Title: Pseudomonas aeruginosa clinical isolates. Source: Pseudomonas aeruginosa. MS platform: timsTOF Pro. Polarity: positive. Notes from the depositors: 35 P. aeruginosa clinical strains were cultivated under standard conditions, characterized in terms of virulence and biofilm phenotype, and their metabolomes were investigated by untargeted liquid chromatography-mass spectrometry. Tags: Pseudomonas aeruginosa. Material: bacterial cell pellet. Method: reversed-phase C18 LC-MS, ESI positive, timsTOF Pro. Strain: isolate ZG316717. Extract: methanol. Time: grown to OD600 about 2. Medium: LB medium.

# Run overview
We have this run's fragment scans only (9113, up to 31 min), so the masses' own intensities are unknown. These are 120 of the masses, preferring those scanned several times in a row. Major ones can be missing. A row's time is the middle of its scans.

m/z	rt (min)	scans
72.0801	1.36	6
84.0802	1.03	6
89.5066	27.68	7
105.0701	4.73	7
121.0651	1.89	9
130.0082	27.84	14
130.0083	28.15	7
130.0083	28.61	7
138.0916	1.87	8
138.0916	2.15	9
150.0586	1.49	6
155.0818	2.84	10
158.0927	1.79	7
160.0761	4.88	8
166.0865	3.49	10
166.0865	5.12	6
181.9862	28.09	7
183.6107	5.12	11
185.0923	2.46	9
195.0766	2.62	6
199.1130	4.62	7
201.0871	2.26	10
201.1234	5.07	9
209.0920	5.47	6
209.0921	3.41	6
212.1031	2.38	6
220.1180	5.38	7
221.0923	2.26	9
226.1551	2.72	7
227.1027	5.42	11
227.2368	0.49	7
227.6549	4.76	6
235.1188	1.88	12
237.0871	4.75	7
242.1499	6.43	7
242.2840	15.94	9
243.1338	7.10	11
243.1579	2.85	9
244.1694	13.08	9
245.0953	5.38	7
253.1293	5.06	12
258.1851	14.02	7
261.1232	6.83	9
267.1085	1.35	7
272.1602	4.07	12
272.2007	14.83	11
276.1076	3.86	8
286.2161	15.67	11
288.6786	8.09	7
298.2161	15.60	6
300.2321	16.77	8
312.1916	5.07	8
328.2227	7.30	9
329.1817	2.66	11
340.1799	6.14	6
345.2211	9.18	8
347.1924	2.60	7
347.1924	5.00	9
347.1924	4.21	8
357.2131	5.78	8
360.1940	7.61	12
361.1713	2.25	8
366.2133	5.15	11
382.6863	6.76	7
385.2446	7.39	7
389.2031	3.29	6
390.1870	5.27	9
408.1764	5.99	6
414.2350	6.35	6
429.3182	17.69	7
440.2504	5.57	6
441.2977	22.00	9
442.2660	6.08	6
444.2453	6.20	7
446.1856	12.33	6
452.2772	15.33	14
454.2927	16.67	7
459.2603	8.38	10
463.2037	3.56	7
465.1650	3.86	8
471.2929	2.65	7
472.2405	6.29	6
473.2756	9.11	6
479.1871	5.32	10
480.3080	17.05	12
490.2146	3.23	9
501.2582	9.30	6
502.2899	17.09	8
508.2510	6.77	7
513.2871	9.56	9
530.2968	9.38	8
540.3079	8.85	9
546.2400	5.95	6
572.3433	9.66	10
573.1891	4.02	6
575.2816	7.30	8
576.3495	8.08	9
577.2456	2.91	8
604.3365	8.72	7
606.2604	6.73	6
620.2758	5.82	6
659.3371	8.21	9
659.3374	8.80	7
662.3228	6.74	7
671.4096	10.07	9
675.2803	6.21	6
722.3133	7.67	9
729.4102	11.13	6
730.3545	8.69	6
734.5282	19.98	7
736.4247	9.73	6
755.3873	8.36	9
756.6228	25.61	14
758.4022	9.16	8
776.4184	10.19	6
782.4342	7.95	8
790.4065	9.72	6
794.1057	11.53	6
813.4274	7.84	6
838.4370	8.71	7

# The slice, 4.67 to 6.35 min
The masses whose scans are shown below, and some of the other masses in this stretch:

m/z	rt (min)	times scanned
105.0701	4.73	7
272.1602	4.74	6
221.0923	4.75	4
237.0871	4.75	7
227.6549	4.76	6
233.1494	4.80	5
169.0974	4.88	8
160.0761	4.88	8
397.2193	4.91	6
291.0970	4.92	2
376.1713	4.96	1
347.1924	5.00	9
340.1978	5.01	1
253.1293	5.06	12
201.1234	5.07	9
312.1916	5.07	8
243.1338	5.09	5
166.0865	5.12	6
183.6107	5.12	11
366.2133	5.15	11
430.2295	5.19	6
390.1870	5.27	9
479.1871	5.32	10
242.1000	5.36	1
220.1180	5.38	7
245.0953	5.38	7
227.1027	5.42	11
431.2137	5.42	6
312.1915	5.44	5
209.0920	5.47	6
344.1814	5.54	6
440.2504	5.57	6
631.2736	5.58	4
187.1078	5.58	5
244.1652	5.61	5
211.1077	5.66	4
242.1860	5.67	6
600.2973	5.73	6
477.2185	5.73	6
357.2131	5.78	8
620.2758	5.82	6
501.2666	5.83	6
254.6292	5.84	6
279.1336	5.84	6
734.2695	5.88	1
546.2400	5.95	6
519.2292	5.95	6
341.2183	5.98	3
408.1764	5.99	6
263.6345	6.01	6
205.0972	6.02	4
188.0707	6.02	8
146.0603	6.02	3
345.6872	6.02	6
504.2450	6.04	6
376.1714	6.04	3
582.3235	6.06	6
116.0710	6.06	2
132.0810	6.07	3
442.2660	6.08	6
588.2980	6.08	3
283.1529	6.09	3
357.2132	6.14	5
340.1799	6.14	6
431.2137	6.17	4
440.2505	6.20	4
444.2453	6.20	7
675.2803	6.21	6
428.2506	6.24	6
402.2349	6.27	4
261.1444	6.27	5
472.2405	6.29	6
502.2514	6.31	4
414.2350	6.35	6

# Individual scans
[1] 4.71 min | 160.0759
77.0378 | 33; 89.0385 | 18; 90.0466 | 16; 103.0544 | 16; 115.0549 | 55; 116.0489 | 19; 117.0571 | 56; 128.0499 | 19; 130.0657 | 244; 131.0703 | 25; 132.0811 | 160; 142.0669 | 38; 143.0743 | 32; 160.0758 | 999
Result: Fragment formulas: 132.0811 C9H10N+, 130.0657 C9H8N+. Tentatively quinolin-4-ylmethanol, OCc1ccnc2ccccc12 (C10H9NO, [M+H]+). Estimated probability 0.60. Likely class: Quinolines and derivatives.
Chance of each structure for C10H9NO [M+H]+: 0.60 quinolin-4-ylmethanol, OCc1ccnc2ccccc12; 0.40 something else

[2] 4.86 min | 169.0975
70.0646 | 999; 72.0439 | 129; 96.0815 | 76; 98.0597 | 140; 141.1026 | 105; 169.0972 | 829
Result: Fragments: 141.1026 C7H13N2O+, 98.0597 C5H8NO+, 96.0815 C6H10N+, 72.0439 C3H6NO+, 70.0646 C4H8N+. Composition C8H13N2O2+; not identified further. Estimated probability 1.00. Likely class: Carboxylic acids and derivatives.

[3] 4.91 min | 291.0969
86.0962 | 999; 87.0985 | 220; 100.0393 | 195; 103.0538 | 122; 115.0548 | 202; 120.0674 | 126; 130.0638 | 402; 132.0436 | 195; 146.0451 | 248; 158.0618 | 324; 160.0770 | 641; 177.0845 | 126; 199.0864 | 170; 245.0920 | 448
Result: Best ion formula, uncertain: C14H15N2O5+. This scan alone may not settle the call.

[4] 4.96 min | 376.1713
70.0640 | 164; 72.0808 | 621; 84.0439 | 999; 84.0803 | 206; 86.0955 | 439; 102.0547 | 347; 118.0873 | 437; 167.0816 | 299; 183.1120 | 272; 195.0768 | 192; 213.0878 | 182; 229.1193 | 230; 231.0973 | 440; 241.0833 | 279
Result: Fragment formulas: 84.0439 C4H6NO+, 72.0808 C4H10N+. Tentatively Glu-Glu-Val, CC(C)C(NC(=O)C(CCC(=O)O)NC(=O)C(N)CCC(=O)O)C(=O)O or a related isomer (C15H25N3O8, [M+H]+). Estimated probability 0.52.
Chance of each structure for C15H25N3O8 [M+H]+: 0.43 Glu-Glu-Val, CC(C)C(NC(=O)C(CCC(=O)O)NC(=O)C(N)CCC(=O)O)C(=O)O; 0.57 something else

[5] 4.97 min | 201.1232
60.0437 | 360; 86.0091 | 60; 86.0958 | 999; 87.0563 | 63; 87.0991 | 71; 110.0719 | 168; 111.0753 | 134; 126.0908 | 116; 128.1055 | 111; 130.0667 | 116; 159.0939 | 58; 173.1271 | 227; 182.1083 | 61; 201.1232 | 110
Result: Ion C9H17N2O3+, likely [M+H]+ of C9H16N2O3; structure open. This scan alone may not settle the call. Estimated probability 0.84.

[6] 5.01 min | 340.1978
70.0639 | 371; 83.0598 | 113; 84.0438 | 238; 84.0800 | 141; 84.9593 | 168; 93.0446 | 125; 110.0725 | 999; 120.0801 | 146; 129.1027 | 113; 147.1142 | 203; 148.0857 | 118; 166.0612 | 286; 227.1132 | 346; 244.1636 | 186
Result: Fragments: 227.1132 C9H15N4O3+, 166.0612 C7H8N3O2+, 120.0801 C8H10N+, 84.0438 C4H6NO+. Composition C15H26N5O4+; not identified further. Estimated probability 0.91.
Chance of each structure for C15H25N5O4 [M+H]+: 0.05 CCC(C)C(N)C(=O)NC(Cc1cnc[nH]1)C(=O)NC(C)C(=O)O; 0.05 CC(C)CC(N)C(=O)NC(C)C(=O)NC(Cc1cnc[nH]1)C(=O)O; 0.04 CC(C)CC(N)C(=O)NC(Cc1cnc[nH]1)C(=O)NC(C)C(=O)O; 0.03 CC(C)CC(NC(=O)C(C)NC(=O)C(N)Cc1cnc[nH]1)C(=O)O; 0.83 something else

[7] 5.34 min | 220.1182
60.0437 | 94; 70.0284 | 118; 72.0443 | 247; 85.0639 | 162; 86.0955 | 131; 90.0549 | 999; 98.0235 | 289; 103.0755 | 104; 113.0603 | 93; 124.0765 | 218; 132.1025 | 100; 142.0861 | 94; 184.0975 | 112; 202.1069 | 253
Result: Fragment formulas: 202.1069 C9H16NO4+, 98.0235 C4H4NO2+, 90.0549 C3H8NO2+, 72.0443 C3H6NO+. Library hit: pantothenic acid; C9H17NO5; [M+H]+; CC(C)(CO)C(O)C(=O)NCCC(=O)O. No standard was run, so an isomer is possible. Belongs to Organic oxygen compounds > Organooxygen compounds.

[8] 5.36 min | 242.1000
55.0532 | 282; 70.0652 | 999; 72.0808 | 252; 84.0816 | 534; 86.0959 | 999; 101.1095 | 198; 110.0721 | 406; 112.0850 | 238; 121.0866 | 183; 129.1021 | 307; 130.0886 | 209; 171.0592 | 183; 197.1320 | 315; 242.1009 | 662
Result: Comes out with scan 7, and together they fit one molecule, C9H17NO5, as [M+H]+ there and [M+Na]+ here. The ion is then C9H17NNaO5+.

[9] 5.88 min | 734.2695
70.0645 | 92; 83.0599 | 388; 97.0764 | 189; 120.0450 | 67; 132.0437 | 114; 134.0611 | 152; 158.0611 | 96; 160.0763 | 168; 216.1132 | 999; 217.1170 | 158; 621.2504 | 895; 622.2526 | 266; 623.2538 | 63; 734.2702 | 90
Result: Low-mass fragments fit 97.0764 C5H9N2+, 83.0599 C4H7N2+, 70.0645 C4H8N+.

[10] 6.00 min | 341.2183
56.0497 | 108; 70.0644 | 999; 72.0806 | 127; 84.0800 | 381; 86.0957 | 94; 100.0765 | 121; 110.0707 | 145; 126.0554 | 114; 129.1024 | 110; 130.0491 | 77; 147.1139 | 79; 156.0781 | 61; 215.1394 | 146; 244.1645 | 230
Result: Assigned ions: 244.1645 C11H22N3O3+, 215.1394 C10H19N2O3+, 110.0707 C5H8N3+, 84.0800 C5H10N+, 72.0806 C4H10N+, 70.0644 C4H8N+. Tentatively prolylprolyllysine, NCCCCC(NC(=O)C1CCCN1C(=O)C1CCCN1)C(=O)O or a related isomer (C16H28N4O4, [M+H]+). Estimated probability 0.67. Likely class: Polypeptides.

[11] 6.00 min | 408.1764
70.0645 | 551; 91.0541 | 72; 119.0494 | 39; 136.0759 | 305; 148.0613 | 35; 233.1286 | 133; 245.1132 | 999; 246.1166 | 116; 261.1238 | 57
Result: Assigned ions: 245.1132 C10H17N2O5+, 136.0759 C8H10NO+, 70.0645 C4H8N+. [M+H]+ of C19H25N3O7; probably Tyr-Pro-Glu, NC(Cc1ccc(O)cc1)C(=O)N1CCCC1C(=O)NC(CCC(=O)O)C(=O)O or a near isomer. Estimated probability 0.77. Likely class: Polypeptides.

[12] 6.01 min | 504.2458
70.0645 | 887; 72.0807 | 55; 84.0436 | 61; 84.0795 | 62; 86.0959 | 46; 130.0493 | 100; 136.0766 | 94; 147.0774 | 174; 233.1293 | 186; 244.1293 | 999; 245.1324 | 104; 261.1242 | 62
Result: Composition C24H34N5O7+; not identified further. Estimated probability 0.98. Likely class: Polypeptides. This scan alone may not settle the call.

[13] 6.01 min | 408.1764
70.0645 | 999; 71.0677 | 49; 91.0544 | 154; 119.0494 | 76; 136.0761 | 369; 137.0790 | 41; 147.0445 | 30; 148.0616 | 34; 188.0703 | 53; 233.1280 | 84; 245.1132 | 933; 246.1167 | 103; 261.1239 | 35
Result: Peaks explained: 245.1132 C10H17N2O5+, 136.0761 C8H10NO+, 70.0645 C4H8N+. [M+H]+ of C19H25N3O7; probably Tyr-Pro-Glu, NC(Cc1ccc(O)cc1)C(=O)N1CCCC1C(=O)NC(CCC(=O)O)C(=O)O or a near isomer. Estimated probability 0.76. Likely class: Polypeptides.

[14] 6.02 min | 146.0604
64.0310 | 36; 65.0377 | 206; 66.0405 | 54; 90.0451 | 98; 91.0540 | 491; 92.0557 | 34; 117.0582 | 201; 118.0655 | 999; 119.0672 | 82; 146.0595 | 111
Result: Composition C9H8NO+; not identified further. This scan alone may not settle the call. Estimated probability 0.97.

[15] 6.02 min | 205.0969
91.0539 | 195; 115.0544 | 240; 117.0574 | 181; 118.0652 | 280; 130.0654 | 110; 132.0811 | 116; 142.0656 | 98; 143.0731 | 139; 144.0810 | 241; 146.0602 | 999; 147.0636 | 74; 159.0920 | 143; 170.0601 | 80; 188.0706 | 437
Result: Losses: H3N (ammonia) to 188.0706. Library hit: Tryptophan; C11H12N2O2; [M+H]+; OC(=O)C(N)Cc1c[nH]c2ccccc12. Stereochemistry is not determined. Belongs to Organoheterocyclic compounds / Indoles and derivatives.

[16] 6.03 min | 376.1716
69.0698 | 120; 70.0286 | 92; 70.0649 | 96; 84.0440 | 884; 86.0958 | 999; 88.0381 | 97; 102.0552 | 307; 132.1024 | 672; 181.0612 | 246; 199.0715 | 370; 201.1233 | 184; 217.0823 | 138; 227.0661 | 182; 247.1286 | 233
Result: Assigned product ions: 199.0715 C8H11N2O4+, 181.0612 C8H9N2O3+, 132.1024 C6H14NO2+, 102.0552 C4H8NO2+, 86.0958 C5H12N+, 84.0440 C4H6NO+. Tentatively Glu-Asp-Ile, CCC(C)C(NC(=O)C(CC(=O)O)NC(=O)C(N)CCC(=O)O)C(=O)O or a related isomer (C15H25N3O8, [M+H]+). Estimated probability 0.52. Likely class: Polypeptides.
Chance of each structure for C15H25N3O8 [M+H]+: 0.28 Glu-Asp-Ile, CCC(C)C(NC(=O)C(CC(=O)O)NC(=O)C(N)CCC(=O)O)C(=O)O; 0.05 Glu-Asp-Leu, CC(C)CC(NC(=O)C(CC(=O)O)NC(=O)C(N)CCC(=O)O)C(=O)O; 0.67 something else

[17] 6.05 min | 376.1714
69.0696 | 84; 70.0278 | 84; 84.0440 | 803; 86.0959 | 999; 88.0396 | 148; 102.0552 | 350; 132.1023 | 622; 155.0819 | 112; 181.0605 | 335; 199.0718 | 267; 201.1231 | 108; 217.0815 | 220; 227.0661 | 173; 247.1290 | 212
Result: Fragment formulas: 199.0718 C8H11N2O4+, 181.0605 C8H9N2O3+, 132.1023 C6H14NO2+, 102.0552 C4H8NO2+, 86.0959 C5H12N+, 84.0440 C4H6NO+. Tentatively Glu-Asp-Ile, CCC(C)C(NC(=O)C(CC(=O)O)NC(=O)C(N)CCC(=O)O)C(=O)O or a related isomer (C15H25N3O8, [M+H]+). Estimated probability 0.52. Likely class: Polypeptides.
Chance of each structure for C15H25N3O8 [M+H]+: 0.28 Glu-Asp-Ile, CCC(C)C(NC(=O)C(CC(=O)O)NC(=O)C(N)CCC(=O)O)C(=O)O; 0.05 Glu-Asp-Leu, CC(C)CC(NC(=O)C(CC(=O)O)NC(=O)C(N)CCC(=O)O)C(=O)O; 0.67 something else

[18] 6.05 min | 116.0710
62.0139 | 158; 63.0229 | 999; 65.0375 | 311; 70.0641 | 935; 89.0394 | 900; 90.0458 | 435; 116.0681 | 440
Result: Composition C5H10NO2+; not identified further. This scan alone may not settle the call.

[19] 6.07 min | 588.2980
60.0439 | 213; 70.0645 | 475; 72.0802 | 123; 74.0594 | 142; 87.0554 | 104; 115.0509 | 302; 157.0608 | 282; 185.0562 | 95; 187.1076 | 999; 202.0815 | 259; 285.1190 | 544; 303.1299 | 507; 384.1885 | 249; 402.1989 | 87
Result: Assigned ions: 202.0815 C7H12N3O4+, 187.1076 C8H15N2O3+, 157.0608 C6H9N2O3+, 115.0509 C4H7N2O2+, 70.0645 C4H8N+, 60.0439 C2H6NO+. Best ion formula, uncertain: C24H42N7O10+. Estimated probability 0.59.

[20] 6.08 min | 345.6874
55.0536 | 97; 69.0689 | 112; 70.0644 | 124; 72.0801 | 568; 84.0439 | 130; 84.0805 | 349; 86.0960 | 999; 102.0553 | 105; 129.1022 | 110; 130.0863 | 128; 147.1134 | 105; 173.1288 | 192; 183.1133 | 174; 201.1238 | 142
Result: Low-mass fragments fit 86.0960 C5H12N+, 84.0805 C5H10N+, 84.0439 C4H6NO+, 72.0801 C4H10N+, 70.0644 C4H8N+.

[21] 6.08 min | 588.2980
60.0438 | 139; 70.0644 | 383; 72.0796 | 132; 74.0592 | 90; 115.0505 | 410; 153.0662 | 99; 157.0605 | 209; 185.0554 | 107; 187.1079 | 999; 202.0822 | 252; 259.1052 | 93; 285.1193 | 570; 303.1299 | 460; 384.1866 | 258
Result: Fragment formulas: 202.0822 C7H12N3O4+, 187.1079 C8H15N2O3+, 157.0605 C6H9N2O3+, 115.0505 C4H7N2O2+, 70.0644 C4H8N+, 60.0438 C2H6NO+. Best ion formula, uncertain: C24H42N7O10+. Estimated probability 0.59.

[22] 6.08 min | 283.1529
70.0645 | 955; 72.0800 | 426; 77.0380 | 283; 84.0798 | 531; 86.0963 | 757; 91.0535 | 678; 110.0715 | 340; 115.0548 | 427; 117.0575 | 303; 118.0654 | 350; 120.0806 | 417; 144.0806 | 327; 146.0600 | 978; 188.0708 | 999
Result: Low-mass fragments fit 115.0548 C9H7+, 91.0535 C7H7+, 86.0963 C5H12N+, 72.0800 C4H10N+, 70.0645 C4H8N+.

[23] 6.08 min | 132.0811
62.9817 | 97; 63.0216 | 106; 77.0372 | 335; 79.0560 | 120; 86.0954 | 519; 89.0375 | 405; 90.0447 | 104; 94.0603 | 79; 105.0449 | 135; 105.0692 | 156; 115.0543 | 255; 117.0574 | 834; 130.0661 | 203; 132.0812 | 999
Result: Composition C9H10N+; not identified further. This scan alone may not settle the call.

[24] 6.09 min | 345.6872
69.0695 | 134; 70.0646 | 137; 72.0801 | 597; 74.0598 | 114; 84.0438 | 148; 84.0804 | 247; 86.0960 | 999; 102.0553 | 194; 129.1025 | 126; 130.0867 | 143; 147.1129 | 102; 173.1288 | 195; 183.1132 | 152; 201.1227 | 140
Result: Low-mass fragments fit 102.0553 C4H8NO2+, 86.0960 C5H12N+, 84.0804 C5H10N+, 84.0438 C4H6NO+, 72.0801 C4H10N+.

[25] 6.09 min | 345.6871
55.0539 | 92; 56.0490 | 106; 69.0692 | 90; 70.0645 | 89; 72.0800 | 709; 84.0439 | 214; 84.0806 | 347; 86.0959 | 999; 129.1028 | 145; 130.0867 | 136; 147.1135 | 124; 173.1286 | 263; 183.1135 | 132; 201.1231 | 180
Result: Low-mass fragments fit 129.1028 C6H13N2O+, 86.0959 C5H12N+, 84.0806 C5H10N+, 84.0439 C4H6NO+, 72.0800 C4H10N+.

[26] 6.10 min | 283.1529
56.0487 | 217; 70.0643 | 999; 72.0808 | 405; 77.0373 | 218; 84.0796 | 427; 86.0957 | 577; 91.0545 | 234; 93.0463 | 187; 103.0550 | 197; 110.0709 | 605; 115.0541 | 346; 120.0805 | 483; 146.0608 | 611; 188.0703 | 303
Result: Low-mass fragments fit 120.0805 C8H10N+, 110.0709 C5H8N3+, 86.0957 C5H12N+, 72.0808 C4H10N+, 70.0643 C4H8N+.

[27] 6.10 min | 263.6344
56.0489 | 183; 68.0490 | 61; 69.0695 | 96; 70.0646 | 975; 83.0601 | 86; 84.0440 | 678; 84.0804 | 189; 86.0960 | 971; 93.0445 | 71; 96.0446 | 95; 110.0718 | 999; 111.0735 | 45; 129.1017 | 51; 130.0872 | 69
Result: Low-mass fragments fit 56.0489 C3H6N+.

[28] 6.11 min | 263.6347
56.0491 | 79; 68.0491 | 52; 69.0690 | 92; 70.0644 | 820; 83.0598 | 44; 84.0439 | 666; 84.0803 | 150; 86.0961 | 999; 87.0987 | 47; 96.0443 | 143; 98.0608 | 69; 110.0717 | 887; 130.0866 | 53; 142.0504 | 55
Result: Low-mass fragments fit 56.0491 C3H6N+.

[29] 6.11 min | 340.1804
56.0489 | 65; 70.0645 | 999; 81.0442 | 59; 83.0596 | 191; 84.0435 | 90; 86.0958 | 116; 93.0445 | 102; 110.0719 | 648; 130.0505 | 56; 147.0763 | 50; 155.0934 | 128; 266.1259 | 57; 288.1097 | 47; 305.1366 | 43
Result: Low-mass fragments fit 93.0445 C5H5N2+, 86.0958 C5H12N+, 83.0596 C4H7N2+, 70.0645 C4H8N+, 56.0489 C3H6N+.

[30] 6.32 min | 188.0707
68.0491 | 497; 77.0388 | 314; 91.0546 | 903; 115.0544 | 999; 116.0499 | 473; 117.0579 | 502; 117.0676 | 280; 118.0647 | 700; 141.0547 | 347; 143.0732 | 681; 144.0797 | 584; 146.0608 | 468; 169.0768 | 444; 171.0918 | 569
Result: This mass peaks at the same time as that of scan 15, and the two masses fit one molecule, C11H12N2O2, as [M+H]+ there and [M+H-NH3]+ here. So this ion is probably C11H10NO2+.

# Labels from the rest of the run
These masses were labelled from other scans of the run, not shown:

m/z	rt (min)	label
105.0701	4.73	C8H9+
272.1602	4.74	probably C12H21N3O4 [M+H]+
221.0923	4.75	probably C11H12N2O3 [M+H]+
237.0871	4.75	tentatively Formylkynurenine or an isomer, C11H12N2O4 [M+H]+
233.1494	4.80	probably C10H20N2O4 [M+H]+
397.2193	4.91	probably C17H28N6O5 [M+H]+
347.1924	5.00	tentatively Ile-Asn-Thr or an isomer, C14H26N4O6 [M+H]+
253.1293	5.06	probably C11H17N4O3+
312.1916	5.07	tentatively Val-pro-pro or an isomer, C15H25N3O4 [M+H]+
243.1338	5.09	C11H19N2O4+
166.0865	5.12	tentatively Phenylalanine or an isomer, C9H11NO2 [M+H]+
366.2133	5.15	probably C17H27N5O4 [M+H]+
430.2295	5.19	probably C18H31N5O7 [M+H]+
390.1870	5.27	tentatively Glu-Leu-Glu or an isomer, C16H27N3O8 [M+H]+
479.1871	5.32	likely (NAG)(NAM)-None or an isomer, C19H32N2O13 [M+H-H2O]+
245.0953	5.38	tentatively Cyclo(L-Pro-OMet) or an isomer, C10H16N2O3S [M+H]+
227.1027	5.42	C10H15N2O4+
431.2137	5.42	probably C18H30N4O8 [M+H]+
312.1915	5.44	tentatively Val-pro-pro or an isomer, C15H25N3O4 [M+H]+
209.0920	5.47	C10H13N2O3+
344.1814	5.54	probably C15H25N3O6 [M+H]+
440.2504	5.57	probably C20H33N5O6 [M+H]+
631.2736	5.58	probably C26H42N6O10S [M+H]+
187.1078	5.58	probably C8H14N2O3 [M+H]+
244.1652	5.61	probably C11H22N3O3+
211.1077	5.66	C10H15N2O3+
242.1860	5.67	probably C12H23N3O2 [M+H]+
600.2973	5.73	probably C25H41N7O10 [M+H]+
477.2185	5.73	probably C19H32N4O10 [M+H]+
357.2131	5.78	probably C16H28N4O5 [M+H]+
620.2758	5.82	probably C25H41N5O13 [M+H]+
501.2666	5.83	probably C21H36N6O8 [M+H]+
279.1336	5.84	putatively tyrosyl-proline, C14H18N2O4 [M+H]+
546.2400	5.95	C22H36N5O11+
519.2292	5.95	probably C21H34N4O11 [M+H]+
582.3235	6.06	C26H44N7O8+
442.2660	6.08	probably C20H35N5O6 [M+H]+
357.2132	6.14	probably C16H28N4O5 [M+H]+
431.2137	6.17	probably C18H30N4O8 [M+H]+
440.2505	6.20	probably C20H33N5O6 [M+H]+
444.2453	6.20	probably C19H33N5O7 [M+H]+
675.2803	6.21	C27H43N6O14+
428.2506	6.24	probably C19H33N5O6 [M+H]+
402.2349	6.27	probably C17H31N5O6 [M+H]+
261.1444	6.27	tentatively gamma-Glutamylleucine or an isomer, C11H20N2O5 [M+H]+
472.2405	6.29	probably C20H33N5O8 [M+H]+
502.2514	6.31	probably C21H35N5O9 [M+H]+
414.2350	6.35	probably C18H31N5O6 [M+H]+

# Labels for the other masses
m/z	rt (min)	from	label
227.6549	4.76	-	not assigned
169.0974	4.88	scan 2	C8H13N2O2+
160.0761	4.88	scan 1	tentatively quinolin-4-ylmethanol, C10H9NO [M+H]+
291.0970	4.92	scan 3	tentatively C14H15N2O5+
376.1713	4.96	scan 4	tentatively Glu-Glu-Val or an isomer, C15H25N3O8 [M+H]+
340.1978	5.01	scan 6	C15H26N5O4+
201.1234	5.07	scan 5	probably C9H16N2O3 [M+H]+
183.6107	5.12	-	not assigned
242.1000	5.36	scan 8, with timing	probably [M+Na]+ of the molecule that gives 220.1180 (putatively pantothenic acid)
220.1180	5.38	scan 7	putatively pantothenic acid, C9H17NO5 [M+H]+
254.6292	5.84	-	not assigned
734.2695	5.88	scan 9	not assigned
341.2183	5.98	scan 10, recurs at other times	tentatively prolylprolyllysine or an isomer, C16H28N4O4 [M+H]+ (perhaps background, or a peak's tail)
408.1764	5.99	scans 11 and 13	likely Tyr-Pro-Glu or an isomer, C19H25N3O7 [M+H]+
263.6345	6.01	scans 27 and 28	not assigned
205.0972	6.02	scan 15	putatively Tryptophan, C11H12N2O2 [M+H]+
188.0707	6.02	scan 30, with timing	probably [M+H-NH3]+ of the molecule that gives 205.0972 (putatively Tryptophan)
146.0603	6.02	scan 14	probably C9H8NO+
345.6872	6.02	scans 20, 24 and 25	not assigned
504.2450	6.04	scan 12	probably C24H34N5O7+
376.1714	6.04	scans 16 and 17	tentatively Glu-Asp-Ile or an isomer, C15H25N3O8 [M+H]+
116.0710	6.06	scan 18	probably C5H10NO2+
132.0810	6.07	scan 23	probably C9H10N+
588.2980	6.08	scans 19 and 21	tentatively C24H42N7O10+
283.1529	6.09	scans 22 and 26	not assigned
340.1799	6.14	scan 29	not assigned

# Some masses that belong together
- At 5.38 min, 2 masses probably come from one molecule, putatively pantothenic acid (C9H17NO5): 220.1180 [M+H]+ and 242.1000 [M+Na]+.
- At 6.02 min, 2 masses probably come from one molecule, putatively Tryptophan (C11H12N2O2): 205.0972 [M+H]+ and 188.0707 [M+H-NH3]+.